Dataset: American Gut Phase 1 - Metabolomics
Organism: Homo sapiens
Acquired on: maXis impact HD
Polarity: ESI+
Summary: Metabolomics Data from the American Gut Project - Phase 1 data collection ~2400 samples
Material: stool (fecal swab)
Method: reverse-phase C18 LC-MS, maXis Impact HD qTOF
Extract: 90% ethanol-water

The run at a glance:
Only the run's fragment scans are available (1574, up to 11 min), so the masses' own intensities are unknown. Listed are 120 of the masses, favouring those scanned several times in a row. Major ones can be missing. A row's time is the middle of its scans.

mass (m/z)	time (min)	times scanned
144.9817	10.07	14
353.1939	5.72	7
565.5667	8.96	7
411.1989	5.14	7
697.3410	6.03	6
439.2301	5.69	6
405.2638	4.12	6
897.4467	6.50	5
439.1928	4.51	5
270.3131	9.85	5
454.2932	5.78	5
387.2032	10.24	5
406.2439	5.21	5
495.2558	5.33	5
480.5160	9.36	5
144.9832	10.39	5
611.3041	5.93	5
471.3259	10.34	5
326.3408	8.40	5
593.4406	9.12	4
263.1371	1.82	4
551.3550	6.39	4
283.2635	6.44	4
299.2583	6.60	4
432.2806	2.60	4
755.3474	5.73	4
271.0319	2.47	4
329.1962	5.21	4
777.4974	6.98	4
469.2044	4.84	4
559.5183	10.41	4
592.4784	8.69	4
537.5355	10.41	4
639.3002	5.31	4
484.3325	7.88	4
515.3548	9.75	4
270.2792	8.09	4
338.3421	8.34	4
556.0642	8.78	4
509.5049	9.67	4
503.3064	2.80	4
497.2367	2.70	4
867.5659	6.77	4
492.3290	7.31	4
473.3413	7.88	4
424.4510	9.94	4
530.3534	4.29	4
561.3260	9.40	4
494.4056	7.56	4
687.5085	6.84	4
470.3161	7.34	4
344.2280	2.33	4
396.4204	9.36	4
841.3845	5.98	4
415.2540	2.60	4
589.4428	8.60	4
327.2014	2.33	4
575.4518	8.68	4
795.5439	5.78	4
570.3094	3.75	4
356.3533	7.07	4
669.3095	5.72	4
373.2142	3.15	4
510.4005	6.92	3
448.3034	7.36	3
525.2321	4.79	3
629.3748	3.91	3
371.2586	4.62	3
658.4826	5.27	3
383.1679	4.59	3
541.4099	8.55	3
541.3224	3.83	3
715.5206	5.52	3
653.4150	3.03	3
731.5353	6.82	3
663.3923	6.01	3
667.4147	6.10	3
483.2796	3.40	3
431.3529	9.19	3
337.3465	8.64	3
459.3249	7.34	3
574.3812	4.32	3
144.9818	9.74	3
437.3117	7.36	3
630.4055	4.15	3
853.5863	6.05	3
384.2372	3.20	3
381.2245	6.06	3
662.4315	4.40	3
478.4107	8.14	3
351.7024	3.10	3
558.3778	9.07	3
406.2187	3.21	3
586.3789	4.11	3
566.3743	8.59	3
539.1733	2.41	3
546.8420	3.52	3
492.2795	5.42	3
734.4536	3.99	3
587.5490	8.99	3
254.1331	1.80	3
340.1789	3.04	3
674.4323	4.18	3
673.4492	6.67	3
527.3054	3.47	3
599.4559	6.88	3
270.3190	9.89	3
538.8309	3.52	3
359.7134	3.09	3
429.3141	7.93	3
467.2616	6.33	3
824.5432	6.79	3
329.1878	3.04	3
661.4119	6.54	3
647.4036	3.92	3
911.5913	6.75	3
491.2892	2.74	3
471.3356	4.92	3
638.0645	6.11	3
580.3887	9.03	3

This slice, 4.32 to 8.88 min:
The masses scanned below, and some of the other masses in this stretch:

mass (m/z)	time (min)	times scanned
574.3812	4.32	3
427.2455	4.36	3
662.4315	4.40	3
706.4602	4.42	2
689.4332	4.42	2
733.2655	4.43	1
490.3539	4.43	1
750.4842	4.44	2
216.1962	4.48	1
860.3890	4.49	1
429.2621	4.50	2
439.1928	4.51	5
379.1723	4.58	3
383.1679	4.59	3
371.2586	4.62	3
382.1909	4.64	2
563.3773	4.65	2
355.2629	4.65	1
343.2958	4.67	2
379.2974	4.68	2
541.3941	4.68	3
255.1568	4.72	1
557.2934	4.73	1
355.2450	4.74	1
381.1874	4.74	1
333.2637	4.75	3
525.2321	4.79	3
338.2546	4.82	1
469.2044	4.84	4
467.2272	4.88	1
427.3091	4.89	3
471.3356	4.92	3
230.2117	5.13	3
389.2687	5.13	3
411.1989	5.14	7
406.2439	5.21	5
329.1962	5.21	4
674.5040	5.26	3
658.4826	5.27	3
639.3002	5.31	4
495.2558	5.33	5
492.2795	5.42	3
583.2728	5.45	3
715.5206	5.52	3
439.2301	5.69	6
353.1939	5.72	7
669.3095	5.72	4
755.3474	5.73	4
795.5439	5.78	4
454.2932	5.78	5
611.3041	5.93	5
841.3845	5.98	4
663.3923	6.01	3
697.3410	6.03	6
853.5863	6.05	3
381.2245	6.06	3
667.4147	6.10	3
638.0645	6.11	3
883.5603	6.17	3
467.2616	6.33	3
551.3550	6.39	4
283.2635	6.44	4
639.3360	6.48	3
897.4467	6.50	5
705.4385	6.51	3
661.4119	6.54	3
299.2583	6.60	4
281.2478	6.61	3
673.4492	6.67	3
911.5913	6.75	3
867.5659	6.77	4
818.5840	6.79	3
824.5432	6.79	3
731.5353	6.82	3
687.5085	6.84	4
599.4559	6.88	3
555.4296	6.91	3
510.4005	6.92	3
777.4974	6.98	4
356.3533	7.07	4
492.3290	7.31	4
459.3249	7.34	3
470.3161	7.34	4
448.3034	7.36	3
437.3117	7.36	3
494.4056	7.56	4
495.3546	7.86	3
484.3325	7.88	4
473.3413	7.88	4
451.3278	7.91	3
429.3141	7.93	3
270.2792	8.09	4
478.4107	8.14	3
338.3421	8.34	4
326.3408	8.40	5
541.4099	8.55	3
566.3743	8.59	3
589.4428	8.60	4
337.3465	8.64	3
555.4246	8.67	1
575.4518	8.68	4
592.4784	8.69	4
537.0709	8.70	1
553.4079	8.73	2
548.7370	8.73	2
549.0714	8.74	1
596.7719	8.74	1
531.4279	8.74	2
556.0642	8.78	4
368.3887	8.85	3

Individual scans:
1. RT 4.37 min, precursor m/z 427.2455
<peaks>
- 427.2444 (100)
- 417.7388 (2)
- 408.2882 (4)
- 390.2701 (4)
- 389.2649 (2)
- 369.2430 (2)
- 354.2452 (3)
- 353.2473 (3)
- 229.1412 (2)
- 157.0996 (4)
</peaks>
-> Best ion formula, uncertain: C24H36NaO5+. Another ion of the same compound would help confirm this.

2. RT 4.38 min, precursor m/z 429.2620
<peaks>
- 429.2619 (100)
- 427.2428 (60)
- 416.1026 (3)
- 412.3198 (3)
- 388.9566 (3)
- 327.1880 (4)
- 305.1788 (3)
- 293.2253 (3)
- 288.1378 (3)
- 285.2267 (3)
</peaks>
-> Best ion formula, uncertain: C24H38NaO5+. A better scan would help confirm this.

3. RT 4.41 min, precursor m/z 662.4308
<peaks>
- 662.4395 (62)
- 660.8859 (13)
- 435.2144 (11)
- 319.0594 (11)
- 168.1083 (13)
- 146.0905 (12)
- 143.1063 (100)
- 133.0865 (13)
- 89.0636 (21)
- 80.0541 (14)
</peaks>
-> Unassigned.

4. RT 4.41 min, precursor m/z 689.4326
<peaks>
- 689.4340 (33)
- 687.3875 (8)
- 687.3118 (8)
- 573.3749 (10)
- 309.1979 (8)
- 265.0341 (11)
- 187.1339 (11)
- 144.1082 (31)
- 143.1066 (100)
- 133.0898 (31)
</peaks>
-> Best ion formula, uncertain: C32H65O15+. Another ion of the same compound would help confirm this. (p = 0.78).
Assigned peaks:
143.1066 = C8H15O2+
265.0341 = C12H9O7+
689.4340 = C32H65O15+ precursor

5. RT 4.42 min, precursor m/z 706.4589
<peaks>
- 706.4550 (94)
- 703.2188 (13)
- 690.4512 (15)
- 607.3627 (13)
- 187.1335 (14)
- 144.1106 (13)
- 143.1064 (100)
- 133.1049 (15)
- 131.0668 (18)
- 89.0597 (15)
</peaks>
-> Best ion formula, uncertain: C32H68NO15+. A better scan would help confirm this. (p = 0.80).
Assigned peaks:
89.0597 = C4H9O2+
143.1064 = C8H15O2+
187.1335 = C10H19O3+
706.4550 = C32H68NO15+ precursor

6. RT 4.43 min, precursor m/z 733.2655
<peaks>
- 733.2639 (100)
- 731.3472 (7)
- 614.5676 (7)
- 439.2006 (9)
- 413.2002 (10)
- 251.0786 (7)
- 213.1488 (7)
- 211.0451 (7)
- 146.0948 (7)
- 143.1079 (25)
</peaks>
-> Unknown.

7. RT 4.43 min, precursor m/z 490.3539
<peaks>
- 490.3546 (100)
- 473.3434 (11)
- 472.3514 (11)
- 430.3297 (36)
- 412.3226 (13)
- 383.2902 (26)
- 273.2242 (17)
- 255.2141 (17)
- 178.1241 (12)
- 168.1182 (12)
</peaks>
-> Best ion formula, uncertain: C29H48NO5+.

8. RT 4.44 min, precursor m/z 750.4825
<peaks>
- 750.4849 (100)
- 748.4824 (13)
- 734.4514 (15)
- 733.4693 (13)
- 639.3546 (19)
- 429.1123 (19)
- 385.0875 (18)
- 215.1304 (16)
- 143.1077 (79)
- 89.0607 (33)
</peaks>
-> Best ion formula, uncertain: C34H72NO16+. A better scan would help confirm this.

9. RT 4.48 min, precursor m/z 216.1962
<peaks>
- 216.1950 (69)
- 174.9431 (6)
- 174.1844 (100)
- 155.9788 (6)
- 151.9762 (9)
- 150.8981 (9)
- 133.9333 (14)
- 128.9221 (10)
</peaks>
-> Best ion formula, uncertain: C12H26NO2+. (p = 0.87).
Assigned peaks:
174.1844 = C10H24NO+ loss of C2H2O
216.1950 = C12H26NO2+ precursor
Possible structures for C12H25NO2 [M+H]+ (probability):
18% 4-(hexylamino)butyl acetate, CCCCCCNCCCCOC(C)=O
82% none of these

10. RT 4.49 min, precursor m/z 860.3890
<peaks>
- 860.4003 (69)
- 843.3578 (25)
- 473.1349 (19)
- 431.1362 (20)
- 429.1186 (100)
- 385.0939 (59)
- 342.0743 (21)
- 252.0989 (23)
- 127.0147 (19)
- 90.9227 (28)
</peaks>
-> Precursor loses NH3 to 843.3578.

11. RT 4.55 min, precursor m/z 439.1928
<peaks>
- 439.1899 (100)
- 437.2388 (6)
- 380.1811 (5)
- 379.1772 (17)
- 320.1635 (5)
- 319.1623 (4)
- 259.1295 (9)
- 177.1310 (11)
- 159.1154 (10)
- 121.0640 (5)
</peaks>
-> Best ion formula, uncertain: C20H32NaO9+. A better scan would help confirm this.

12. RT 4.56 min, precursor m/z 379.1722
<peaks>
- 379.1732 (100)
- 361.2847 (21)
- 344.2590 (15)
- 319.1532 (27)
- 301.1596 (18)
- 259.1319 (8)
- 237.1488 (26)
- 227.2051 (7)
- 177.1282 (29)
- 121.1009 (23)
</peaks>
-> Best ion formula, uncertain: C18H28NaO7+.

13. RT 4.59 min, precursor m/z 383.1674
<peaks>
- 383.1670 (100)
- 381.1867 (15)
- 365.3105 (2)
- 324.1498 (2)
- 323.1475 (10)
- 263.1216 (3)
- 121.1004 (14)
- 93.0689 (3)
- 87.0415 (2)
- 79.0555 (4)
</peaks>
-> Best ion formula, uncertain: C17H28NaO8+. A better scan would help confirm this.

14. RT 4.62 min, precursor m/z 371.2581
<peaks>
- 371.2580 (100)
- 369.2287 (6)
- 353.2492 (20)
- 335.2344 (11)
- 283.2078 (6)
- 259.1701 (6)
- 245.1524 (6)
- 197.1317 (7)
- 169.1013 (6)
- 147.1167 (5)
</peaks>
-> Ion formula C24H35O3+; adduct and structure open.

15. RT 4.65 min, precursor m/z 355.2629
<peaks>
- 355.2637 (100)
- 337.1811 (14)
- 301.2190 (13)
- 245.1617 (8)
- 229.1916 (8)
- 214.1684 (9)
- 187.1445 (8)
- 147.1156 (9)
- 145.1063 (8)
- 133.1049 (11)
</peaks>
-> Best ion formula, uncertain: C24H35O2+.

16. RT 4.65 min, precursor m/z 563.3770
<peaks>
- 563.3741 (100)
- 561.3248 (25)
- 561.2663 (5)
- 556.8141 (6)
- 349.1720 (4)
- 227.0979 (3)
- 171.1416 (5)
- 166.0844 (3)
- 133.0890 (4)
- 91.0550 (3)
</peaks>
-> Best ion formula, uncertain: C27H56NaO10+. Another ion of the same compound would help confirm this.

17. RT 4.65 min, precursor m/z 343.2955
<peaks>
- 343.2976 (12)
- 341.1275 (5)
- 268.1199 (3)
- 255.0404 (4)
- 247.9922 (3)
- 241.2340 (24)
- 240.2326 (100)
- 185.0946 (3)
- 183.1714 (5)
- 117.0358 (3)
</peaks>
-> Ion formula C19H39N2O3+; adduct and structure open. (p = 0.92). Class: Carboxylic acids and derivatives. A better scan would help confirm this.
Assigned peaks:
240.2326 = C15H30NO+
343.2976 = C19H39N2O3+ precursor

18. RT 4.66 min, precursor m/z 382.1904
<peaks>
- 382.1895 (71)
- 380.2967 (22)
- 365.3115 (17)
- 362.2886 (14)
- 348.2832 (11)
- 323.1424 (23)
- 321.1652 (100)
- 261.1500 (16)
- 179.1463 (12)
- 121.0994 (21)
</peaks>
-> Unknown.

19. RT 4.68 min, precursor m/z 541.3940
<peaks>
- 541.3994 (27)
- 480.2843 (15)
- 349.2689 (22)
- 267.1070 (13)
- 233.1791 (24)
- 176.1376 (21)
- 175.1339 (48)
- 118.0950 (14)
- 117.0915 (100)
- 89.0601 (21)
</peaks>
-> Likely PPG (9), CC(O)COC(C)COC(C)COC(C)COC(C)COC(C)COC(C)COC(C)COC(C)CO (C27H56O10, [M+H]+).

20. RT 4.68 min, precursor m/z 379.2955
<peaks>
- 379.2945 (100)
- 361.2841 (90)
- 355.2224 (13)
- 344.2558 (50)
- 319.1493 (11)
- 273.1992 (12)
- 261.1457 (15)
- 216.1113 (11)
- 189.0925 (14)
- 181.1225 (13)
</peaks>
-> Best ion formula, uncertain: C22H39N2O3+.

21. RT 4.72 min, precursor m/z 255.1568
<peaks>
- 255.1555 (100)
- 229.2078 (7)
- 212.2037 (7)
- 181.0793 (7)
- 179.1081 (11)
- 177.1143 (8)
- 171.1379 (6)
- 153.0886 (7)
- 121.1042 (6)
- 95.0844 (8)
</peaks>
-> Ion formula C12H24NaO4+; adduct and structure open. A better scan would help confirm this.

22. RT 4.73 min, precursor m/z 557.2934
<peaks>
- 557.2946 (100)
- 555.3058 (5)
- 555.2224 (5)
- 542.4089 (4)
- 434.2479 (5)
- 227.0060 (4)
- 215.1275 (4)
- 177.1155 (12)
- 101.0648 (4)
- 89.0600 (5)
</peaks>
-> Low-mass fragments fit 89.0600 C4H9O2+. Often a marker: 89.0600 (polyethylene glycol unit); isomers are possible.

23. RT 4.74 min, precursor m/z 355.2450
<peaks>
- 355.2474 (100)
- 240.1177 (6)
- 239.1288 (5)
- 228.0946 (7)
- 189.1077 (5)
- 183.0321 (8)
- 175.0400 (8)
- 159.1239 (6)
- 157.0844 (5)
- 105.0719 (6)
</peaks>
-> Best ion formula, uncertain: C18H36NaO5+. Another ion of the same compound would help confirm this.

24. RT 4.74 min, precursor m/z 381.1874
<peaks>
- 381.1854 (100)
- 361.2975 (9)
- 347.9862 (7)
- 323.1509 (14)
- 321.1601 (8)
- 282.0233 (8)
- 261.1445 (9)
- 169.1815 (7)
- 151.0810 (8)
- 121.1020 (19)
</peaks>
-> Best ion formula, uncertain: C18H30NaO7+. A better scan would help confirm this.

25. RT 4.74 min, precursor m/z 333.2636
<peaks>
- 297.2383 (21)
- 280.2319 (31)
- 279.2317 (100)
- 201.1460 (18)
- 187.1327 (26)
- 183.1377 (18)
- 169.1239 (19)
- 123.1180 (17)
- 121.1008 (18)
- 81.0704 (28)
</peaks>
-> Likely formula C18H36O5 ([M+H]+, ion C18H37O5+). A better scan would help confirm this. (p = 0.72).
Assigned peaks:
81.0704 = C6H9+
121.1008 = C9H13+
183.1377 = C11H19O2+
187.1327 = C10H19O3+
279.2317 = C18H31O2+ loss of 3 H2O

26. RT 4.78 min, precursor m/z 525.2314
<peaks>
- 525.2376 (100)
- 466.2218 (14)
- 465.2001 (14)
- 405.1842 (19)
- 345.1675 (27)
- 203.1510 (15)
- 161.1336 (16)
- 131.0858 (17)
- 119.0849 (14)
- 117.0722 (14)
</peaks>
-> Precursor loses C6H12O6 to 345.1675. Low-mass fragments fit 131.0858 C10H11+, 119.0849 C9H11+.

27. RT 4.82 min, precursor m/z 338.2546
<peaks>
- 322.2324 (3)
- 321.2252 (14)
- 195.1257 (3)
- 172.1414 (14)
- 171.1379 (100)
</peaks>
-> Likely 2-[2-[2-(2-hydroxyethoxy)ethoxy]ethoxy]ethyl octanoate, CCCCCCCC(=O)OCCOCCOCCOCCO (C16H32O6, [M+NH4]+). (p = 0.70). Class: Fatty Acyls.
Assigned peaks:
171.1379 = C10H19O2+ from *CCOC(=O)CCCCCCC
321.2252 = C16H33O6+ loss of NH3
Possible structures for C16H32O6 [M+NH4]+ (probability):
70% 2-[2-[2-(2-hydroxyethoxy)ethoxy]ethoxy]ethyl octanoate, CCCCCCCC(=O)OCCOCCOCCOCCO
4% CCCCC(CC)C(=O)OCCOCCOCCOCCO
26% none of these

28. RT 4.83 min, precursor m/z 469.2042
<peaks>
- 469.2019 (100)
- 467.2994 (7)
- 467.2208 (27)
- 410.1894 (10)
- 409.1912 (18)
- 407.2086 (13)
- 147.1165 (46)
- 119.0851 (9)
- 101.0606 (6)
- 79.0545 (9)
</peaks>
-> Best ion formula, uncertain: C21H34NaO10+.

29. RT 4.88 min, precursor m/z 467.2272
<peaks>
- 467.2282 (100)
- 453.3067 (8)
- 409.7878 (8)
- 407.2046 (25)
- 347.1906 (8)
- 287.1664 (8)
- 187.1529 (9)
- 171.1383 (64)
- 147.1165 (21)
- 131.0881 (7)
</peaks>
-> Precursor loses C2H4O2 to 407.2046. Low-mass fragments fit 171.1383 C10H19O2+, 147.1165 C11H15+.

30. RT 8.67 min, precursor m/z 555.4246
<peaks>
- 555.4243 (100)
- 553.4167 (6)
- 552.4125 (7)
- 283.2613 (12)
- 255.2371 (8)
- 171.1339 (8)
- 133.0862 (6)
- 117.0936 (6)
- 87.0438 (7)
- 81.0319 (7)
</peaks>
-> Ion formula C30H60NaO7+; adduct and structure open. A better scan would help confirm this.

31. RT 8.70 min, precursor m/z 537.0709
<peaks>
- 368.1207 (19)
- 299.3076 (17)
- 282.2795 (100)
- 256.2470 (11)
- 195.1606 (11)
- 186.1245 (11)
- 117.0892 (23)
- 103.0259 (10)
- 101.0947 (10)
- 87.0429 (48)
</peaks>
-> Low-mass fragments fit 87.0429 C4H7O2+.

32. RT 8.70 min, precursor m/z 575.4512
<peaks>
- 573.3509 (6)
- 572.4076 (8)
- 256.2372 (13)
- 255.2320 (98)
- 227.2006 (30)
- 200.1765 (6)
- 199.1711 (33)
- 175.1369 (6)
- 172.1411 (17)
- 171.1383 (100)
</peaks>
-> Best ion formula, uncertain: C32H63O8+. A better scan would help confirm this. (p = 0.82).
Assigned peaks:
171.1383 = C10H19O2+
227.2006 = C14H27O2+
255.2320 = C16H31O2+

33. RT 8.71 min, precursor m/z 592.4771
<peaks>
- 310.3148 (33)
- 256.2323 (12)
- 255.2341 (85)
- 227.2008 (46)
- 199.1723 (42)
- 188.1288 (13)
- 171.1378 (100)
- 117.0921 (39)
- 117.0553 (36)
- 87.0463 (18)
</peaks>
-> Best ion formula, uncertain: C32H66NO8+. A better scan would help confirm this.

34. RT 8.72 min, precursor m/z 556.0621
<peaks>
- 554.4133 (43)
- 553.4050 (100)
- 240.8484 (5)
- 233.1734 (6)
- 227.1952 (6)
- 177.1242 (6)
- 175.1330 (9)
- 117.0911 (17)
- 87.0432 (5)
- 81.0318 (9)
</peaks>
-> Low-mass fragments fit 117.0911 C6H13O2+, 87.0432 C4H7O2+.

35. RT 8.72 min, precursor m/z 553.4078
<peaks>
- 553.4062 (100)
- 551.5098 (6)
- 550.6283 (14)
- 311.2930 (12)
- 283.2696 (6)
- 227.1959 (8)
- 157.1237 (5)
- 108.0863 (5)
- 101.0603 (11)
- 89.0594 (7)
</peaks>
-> Best ion formula, uncertain: C30H58NaO7+. A better scan would help confirm this.

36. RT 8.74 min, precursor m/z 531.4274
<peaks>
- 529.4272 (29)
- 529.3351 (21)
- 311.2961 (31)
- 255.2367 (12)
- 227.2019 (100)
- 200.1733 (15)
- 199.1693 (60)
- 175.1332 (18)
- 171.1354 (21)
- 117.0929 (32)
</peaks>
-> Best ion formula, uncertain: C30H59O7+. A better scan would help confirm this.

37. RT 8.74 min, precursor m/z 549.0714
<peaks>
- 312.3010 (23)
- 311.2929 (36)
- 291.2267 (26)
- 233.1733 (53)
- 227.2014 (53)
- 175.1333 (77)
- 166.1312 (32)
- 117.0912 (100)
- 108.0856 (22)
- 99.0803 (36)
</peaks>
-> Low-mass fragments fit 117.0912 C6H13O2+.

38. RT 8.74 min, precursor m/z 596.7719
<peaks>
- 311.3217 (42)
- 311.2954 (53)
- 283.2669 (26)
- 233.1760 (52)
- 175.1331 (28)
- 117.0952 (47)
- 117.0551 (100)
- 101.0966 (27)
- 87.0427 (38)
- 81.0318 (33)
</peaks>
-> Low-mass fragments fit 117.0551 C5H9O3+, 101.0966 C6H13O+.

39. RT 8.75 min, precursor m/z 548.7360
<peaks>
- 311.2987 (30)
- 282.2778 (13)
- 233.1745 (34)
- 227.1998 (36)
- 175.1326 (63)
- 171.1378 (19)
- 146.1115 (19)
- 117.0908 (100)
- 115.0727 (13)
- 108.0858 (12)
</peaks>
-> No confident match or formula.

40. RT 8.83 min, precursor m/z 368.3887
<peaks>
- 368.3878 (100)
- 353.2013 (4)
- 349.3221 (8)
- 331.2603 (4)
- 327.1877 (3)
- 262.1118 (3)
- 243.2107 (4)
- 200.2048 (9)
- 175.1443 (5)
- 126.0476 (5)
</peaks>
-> Best ion formula, uncertain: C24H50NO+. A better scan would help confirm this.

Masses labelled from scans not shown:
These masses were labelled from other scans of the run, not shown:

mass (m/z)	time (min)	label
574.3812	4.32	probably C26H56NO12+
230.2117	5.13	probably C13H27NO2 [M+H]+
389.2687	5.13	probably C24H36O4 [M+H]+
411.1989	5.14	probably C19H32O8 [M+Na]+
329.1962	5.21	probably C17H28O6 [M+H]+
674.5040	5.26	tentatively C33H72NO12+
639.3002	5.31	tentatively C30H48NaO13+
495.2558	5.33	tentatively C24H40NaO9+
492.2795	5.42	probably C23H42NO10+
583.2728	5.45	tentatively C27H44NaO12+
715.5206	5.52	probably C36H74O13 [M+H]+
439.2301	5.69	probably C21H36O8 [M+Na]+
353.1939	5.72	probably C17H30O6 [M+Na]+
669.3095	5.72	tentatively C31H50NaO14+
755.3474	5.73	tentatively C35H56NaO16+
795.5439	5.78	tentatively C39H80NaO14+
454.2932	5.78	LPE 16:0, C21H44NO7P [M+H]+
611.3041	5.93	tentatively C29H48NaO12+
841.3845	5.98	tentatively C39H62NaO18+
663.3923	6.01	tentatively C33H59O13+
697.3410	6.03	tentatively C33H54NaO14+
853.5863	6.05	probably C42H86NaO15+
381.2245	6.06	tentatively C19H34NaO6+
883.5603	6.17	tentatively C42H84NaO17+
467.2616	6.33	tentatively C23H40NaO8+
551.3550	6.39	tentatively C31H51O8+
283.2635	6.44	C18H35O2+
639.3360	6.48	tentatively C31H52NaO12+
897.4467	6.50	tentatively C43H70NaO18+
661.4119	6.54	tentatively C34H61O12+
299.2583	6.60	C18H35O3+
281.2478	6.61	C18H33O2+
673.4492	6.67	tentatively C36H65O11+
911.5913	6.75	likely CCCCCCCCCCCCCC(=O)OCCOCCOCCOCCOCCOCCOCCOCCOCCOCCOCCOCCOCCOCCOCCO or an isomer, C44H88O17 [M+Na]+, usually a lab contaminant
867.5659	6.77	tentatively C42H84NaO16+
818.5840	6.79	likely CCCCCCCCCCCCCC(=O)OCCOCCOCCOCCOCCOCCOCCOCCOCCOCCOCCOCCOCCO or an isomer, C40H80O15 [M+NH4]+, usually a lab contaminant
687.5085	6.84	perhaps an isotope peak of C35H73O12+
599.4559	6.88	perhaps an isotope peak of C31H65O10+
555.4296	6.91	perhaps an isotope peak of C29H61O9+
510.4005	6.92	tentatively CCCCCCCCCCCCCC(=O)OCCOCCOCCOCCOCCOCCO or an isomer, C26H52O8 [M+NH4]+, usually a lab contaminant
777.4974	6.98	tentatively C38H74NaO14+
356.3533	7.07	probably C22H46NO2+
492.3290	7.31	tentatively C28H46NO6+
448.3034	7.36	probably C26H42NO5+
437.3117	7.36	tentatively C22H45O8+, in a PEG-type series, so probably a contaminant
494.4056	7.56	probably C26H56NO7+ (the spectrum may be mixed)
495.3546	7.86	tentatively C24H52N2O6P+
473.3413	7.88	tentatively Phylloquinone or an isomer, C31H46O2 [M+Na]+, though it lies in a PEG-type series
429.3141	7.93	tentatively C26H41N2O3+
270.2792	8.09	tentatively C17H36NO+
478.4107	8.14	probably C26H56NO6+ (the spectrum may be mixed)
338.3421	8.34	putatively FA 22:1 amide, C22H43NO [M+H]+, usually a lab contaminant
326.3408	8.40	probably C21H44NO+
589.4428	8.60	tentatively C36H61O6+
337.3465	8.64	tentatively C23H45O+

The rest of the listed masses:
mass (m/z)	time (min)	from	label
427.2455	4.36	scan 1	tentatively C24H36NaO5+
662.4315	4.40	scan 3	not assigned
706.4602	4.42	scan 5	tentatively C32H68NO15+
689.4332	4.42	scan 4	tentatively C32H65O15+
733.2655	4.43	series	probably an ethoxylated polymer, in a series 44.026 Da apart in neutral mass
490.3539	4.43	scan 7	tentatively C29H48NO5+
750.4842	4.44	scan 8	tentatively C34H72NO16+
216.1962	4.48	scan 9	tentatively C12H26NO2+
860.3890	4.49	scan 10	not assigned
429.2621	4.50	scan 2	tentatively C24H38NaO5+
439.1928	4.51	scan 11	tentatively C20H32NaO9+
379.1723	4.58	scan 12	tentatively C18H28NaO7+
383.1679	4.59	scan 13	tentatively C17H28NaO8+
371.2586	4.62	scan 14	probably C24H35O3+
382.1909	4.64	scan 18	not assigned
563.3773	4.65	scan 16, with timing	probably [M+Na]+ of the molecule that gives 541.3941 (likely PPG (9)), usually a lab contaminant
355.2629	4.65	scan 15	tentatively C24H35O2+
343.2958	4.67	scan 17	probably C19H39N2O3+
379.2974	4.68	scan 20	tentatively C22H39N2O3+
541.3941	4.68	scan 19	likely PPG (9), C27H56O10 [M+H]+, usually a lab contaminant
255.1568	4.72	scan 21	probably C12H24NaO4+
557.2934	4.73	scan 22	not assigned
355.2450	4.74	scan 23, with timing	probably [M+Na]+ of the molecule that gives 333.2637 (C18H36O5)
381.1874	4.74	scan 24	tentatively C18H30NaO7+
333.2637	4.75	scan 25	probably C18H36O5 [M+H]+
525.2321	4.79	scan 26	not assigned
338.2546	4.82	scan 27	likely 2-[2-[2-(2-hydroxyethoxy)ethoxy]ethoxy]ethyl octanoate, C16H32O6 [M+NH4]+, usually a lab contaminant
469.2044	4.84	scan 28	tentatively C21H34NaO10+
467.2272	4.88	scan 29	not assigned
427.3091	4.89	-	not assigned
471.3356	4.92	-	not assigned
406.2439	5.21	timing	probably [M+NH4]+ of the molecule that gives 411.1989 (C19H32O8)
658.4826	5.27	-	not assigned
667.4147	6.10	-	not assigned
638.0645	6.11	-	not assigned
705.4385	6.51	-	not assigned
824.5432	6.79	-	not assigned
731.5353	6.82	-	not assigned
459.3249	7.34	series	probably an ethoxylated polymer, in a series 44.026 Da apart in neutral mass
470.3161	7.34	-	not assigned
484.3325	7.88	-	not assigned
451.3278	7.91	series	probably an ethoxylated polymer, in a series 44.026 Da apart in neutral mass
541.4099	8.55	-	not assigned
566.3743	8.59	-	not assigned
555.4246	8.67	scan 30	probably C30H60NaO7+
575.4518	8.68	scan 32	tentatively C32H63O8+
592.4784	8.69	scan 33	tentatively C32H66NO8+
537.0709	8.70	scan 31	not assigned
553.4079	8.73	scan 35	tentatively C30H58NaO7+
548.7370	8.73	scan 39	not assigned
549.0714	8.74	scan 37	not assigned
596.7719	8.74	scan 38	not assigned
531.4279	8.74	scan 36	tentatively C30H59O7+
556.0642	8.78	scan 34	not assigned
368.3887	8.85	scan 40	tentatively C24H50NO+

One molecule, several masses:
- At 4.68 min, 2 masses probably come from one molecule, likely PPG (9) (C27H56O10), usually a lab contaminant: 541.3941 [M+H]+ and 563.3773 [M+Na]+.
- At 4.75 min, 2 masses probably come from one molecule, C18H36O5: 333.2637 [M+H]+ and 355.2450 [M+Na]+.
- At 5.14 min, 2 masses probably come from one molecule, C19H32O8: 411.1989 [M+Na]+ and 406.2439 [M+NH4]+.